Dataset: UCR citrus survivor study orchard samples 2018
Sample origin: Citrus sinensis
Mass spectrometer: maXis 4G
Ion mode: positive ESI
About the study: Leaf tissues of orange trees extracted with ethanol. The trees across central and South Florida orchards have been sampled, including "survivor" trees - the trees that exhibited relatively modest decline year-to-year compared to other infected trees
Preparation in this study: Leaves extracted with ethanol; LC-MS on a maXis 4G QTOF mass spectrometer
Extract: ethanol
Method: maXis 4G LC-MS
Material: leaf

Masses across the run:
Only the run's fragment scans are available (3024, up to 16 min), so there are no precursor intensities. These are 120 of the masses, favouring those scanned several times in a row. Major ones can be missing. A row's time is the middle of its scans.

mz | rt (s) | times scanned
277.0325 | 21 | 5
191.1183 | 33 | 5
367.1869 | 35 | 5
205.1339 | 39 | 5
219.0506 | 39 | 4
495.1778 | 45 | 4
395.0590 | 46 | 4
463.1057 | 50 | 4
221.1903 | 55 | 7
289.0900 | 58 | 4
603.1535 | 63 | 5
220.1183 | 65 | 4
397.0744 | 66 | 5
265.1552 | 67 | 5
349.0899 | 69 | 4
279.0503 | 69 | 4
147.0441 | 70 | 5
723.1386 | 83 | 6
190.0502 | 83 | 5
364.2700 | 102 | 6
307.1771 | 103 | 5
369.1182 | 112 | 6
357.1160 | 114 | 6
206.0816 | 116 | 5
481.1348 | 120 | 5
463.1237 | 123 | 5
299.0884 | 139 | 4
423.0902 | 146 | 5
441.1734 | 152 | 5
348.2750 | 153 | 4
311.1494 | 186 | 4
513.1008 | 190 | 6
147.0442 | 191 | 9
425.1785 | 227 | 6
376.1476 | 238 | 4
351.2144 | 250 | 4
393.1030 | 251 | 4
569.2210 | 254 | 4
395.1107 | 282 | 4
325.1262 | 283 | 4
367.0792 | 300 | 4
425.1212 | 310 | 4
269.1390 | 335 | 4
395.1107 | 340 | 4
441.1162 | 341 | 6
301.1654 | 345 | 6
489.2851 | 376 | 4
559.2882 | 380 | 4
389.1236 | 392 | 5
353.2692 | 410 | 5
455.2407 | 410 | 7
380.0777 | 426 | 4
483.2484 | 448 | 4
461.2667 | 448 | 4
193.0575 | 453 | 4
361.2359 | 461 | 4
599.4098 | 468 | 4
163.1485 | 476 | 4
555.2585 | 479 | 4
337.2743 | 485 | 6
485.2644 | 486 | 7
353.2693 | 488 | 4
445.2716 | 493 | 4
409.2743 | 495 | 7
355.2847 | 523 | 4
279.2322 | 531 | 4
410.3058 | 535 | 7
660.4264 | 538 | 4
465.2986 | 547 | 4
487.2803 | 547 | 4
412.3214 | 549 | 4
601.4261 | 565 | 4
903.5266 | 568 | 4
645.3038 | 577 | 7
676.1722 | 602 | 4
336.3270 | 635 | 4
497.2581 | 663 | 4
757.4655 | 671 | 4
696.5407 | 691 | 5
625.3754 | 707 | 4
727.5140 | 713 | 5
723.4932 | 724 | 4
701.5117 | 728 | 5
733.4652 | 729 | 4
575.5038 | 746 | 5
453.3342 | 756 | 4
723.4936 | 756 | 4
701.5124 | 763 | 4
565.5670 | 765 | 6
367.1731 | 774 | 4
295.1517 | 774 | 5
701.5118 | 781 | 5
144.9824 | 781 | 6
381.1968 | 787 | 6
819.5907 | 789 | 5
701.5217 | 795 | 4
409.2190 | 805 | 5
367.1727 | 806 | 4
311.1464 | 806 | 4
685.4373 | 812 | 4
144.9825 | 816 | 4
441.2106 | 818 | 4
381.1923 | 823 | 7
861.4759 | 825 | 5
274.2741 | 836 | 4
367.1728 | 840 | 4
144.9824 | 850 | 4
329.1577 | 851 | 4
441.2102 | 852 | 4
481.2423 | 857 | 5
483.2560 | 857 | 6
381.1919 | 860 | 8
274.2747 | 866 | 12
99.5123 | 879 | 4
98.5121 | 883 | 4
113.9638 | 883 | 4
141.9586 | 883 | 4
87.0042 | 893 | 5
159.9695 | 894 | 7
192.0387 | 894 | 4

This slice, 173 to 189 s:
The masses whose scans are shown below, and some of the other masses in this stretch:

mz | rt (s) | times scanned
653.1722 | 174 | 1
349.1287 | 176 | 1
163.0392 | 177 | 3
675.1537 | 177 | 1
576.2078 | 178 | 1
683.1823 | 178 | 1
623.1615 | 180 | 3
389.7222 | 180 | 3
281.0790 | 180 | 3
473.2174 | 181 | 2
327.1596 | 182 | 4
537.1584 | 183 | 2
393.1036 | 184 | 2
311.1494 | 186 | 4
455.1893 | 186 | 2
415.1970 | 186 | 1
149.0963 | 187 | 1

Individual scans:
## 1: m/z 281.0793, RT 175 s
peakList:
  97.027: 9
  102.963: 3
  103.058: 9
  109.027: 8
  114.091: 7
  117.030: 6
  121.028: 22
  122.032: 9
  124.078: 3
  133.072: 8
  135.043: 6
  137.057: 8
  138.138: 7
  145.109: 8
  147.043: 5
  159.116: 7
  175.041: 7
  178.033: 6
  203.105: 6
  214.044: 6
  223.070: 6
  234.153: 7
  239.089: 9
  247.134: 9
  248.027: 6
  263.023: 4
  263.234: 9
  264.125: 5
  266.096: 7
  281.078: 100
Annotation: Tentative composition C15H14NaO4+. A better scan would help confirm this.

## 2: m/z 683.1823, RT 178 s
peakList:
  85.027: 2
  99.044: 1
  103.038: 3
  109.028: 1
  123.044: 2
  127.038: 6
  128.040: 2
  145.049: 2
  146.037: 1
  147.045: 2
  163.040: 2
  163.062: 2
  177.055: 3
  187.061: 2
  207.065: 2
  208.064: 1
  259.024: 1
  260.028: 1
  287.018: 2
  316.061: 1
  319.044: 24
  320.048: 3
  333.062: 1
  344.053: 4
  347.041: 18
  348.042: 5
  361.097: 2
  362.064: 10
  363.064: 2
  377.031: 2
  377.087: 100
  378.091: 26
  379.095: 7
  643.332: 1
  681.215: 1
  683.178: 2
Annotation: Fragments: 377.087 C18H17O9+, 347.041 C16H11O9+, 127.038 C6H7O3+. C30H35O18+; most likely C30H34O18 as [M+H]+. No structure assigned. (p = 0.94)

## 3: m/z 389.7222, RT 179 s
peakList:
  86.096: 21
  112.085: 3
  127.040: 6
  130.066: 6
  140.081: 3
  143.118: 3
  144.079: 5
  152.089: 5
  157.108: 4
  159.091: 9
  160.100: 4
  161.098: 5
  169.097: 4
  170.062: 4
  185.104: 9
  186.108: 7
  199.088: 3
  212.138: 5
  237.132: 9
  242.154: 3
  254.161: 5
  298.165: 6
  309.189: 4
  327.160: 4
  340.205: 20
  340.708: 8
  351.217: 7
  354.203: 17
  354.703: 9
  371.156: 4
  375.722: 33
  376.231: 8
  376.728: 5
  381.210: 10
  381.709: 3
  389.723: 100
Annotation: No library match. No confident formula. Fragments with one fitting formula: 169.097 C8H13N2O2+, 159.091 C10H11N2+, 157.108 C6H13N4O+, 143.118 C7H15N2O+, 86.096 C5H12N+. Commonly read as 159.091 (tryptophan immonium), 86.096 (leucine or isoleucine immonium), though other structures fit.

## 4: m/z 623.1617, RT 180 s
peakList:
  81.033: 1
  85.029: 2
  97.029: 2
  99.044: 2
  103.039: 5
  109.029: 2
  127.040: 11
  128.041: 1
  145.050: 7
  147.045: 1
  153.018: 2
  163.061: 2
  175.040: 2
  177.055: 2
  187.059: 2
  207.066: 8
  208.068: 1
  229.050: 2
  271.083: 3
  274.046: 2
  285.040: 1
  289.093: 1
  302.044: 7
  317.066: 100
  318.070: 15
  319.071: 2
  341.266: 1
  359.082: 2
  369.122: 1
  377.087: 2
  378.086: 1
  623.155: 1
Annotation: Assigned ions: 317.066 C16H13O7+, 207.066 C11H11O4+, 127.040 C6H7O3+. Tentatively COc1cc(-c2oc3cc(O)cc(O)c3c(=O)c2OC2OC(COC(=O)CC(C)(O)CC(=O)O)C(O)C(O)C2O)ccc1O or a related isomer (C28H30O16, [M+H]+). (p = 0.52).
Structure candidates for C28H30O16 [M+H]+, most likely first:
  19% COc1cc(-c2oc3cc(O)cc(O)c3c(=O)c2OC2OC(COC(=O)CC(C)(O)CC(=O)O)C(O)C(O)C2O)ccc1O
  81% not listed

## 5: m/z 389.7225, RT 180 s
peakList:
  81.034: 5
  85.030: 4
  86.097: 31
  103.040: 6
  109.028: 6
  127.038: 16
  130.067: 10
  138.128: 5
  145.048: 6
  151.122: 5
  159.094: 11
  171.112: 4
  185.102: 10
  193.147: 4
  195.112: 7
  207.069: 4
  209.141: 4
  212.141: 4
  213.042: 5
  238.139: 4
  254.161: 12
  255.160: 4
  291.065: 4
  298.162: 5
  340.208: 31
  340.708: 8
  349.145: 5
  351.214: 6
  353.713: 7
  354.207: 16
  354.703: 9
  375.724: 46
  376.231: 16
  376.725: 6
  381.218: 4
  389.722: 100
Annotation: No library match. No confident formula. Fragments with one fitting formula: 138.128 C9H16N+, 109.028 C6H5O2+, 86.097 C5H12N+, 81.034 C5H5O+. Commonly read as 86.097 (leucine or isoleucine immonium), though other structures fit.

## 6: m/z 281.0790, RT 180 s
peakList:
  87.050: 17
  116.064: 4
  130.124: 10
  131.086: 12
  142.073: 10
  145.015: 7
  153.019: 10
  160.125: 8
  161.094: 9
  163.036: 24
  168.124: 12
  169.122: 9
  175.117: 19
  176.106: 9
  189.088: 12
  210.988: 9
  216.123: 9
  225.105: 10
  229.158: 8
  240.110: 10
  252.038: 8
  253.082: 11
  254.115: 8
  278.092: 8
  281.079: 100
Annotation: Tentative composition C15H14NaO4+. A better scan would help confirm this.

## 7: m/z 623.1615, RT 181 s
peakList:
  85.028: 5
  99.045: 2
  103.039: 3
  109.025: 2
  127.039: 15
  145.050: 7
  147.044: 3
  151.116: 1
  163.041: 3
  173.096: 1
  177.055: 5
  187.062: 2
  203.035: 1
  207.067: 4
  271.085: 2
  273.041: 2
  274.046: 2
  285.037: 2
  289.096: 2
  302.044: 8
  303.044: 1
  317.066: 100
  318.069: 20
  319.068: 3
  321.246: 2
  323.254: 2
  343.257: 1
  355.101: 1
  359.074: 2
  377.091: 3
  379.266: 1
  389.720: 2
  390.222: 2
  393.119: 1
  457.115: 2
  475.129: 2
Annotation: Assigned product ions: 317.066 C16H13O7+, 127.039 C6H7O3+. Tentatively COc1cc(-c2oc3cc(O)cc(O)c3c(=O)c2OC2OC(COC(=O)CC(C)(O)CC(=O)O)C(O)C(O)C2O)ccc1O or a related isomer (C28H30O16, [M+H]+). (p = 0.55)

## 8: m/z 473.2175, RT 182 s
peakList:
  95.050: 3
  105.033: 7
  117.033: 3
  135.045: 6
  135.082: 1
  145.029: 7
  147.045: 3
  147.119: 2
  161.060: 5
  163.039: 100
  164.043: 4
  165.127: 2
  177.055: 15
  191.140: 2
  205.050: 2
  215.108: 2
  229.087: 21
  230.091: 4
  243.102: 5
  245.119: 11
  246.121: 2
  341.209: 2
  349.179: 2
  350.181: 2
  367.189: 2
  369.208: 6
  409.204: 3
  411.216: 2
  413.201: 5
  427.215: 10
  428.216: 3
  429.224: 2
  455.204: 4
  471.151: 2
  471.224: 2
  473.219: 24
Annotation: Assigned product ions: 177.055 C10H9O3+, 163.039 C9H7O3+. Tentative composition C26H33O8+. (p = 0.58)

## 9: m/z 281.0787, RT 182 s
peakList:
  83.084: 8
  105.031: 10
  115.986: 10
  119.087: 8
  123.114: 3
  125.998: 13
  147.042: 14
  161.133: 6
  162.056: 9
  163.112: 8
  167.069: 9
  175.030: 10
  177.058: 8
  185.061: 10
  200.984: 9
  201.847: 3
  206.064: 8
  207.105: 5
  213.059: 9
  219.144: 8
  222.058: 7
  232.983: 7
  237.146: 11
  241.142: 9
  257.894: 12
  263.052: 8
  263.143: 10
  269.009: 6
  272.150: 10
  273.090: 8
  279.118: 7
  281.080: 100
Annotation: Fragments: 147.042 C7H8NaO2+, 105.031 C5H6NaO+. Tentative composition C15H14NaO4+.

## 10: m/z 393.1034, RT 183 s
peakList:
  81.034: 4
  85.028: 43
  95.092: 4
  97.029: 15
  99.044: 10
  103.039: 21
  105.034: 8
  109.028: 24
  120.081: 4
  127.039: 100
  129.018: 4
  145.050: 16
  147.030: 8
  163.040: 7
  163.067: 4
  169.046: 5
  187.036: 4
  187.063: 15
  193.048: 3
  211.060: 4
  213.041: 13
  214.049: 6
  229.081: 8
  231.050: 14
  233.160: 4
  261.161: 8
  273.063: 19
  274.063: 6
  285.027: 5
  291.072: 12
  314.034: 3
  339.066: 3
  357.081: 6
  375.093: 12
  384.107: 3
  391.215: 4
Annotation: Assigned ions: 127.039 C6H7O3+, 109.028 C6H5O2+, 103.039 C4H7O3+, 85.028 C4H5O2+. The ion is C15H21O12+. (p = 0.98)

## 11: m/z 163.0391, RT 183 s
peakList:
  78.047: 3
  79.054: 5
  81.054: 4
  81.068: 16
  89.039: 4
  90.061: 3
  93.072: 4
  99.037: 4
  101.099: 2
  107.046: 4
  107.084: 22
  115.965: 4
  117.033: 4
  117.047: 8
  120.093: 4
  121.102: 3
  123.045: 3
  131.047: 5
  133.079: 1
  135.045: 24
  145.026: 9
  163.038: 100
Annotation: Assigned product ions: 135.045 C8H7O2+, 117.033 C8H5O+, 89.039 C7H5+, 79.054 C6H7+. The ion is C9H7O3+.

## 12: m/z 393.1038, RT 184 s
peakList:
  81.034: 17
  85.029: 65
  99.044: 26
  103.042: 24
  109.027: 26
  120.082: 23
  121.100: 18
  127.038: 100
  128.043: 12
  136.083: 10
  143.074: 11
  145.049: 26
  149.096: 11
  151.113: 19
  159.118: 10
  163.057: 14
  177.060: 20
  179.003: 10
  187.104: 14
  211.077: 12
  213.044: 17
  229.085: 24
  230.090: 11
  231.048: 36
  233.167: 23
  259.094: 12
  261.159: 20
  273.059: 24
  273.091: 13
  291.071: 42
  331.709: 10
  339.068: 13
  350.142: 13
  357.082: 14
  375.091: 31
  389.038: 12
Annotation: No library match. No confident formula. Precursor loses 2 H2O to 357.082. Fragments with one fitting formula: 149.096 C10H13O+, 99.044 C5H7O2+.

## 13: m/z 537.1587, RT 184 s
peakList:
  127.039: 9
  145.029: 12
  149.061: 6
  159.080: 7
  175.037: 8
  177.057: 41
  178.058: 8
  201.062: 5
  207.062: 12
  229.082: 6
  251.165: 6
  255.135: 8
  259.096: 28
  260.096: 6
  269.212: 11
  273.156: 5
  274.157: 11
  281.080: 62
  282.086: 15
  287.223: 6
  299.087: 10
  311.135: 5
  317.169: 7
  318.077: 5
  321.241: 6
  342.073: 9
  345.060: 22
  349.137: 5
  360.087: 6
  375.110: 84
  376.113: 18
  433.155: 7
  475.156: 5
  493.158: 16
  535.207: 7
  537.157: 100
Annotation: Tentative composition C23H30NaO13+. A better scan would help confirm this.

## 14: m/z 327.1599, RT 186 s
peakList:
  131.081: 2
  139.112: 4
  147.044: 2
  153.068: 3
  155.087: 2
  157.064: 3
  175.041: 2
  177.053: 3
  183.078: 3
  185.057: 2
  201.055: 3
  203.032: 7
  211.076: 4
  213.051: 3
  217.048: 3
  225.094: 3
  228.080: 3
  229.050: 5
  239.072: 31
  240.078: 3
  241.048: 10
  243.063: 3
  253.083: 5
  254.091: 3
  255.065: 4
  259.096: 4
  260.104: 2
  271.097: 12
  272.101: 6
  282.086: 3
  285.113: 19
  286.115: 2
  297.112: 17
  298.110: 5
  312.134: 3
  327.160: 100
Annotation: The ion is C20H23O4+. A better scan would help confirm this.

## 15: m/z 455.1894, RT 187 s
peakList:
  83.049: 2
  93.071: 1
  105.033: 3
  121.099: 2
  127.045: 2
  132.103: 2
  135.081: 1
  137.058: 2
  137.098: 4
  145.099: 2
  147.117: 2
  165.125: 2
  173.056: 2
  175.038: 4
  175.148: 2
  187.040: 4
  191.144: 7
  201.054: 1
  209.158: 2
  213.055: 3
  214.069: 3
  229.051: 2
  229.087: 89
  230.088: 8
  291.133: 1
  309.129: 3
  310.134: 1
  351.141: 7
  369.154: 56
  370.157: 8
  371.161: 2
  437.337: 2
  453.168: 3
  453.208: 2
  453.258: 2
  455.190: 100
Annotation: Assigned product ions: 369.154 C18H25O8+, 229.087 C14H13O3+. C20H32NaO10+; most likely C20H32O10 as [M+Na]+. No structure assigned. (p = 0.81)

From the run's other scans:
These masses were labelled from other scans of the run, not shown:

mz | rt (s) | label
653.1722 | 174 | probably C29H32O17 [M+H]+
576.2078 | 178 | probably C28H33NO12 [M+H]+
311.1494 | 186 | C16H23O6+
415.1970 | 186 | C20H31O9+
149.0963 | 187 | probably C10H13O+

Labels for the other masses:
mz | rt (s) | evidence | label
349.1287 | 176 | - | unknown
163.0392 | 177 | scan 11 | probably C9H7O3+
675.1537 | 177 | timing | probably [M+Na]+ of the molecule that gives 653.1722 (C29H32O17)
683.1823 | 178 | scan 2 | probably C30H34O18 [M+H]+
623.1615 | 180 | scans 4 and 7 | tentatively COc1cc(-c2oc3cc(O)cc(O)c3c(=O)c2OC2OC(COC(=O)CC(C)(O)CC(=O)O)C(O)C(O)C2O)ccc1O or an isomer, C28H30O16 [M+H]+
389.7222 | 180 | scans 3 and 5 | unknown
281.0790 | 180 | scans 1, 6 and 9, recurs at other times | tentatively C15H14NaO4+ (perhaps background, or a peak's tail)
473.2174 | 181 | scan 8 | tentatively C26H33O8+
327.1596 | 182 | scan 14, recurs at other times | probably C20H23O4+ (perhaps background, or a peak's tail)
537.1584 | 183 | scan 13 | tentatively C23H30NaO13+
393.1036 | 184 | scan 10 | C15H21O12+
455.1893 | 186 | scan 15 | probably C20H32O10 [M+Na]+

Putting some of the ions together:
- At 174 s, 2 masses probably come from one molecule, C29H32O17: 653.1722 [M+H]+ and 675.1537 [M+Na]+.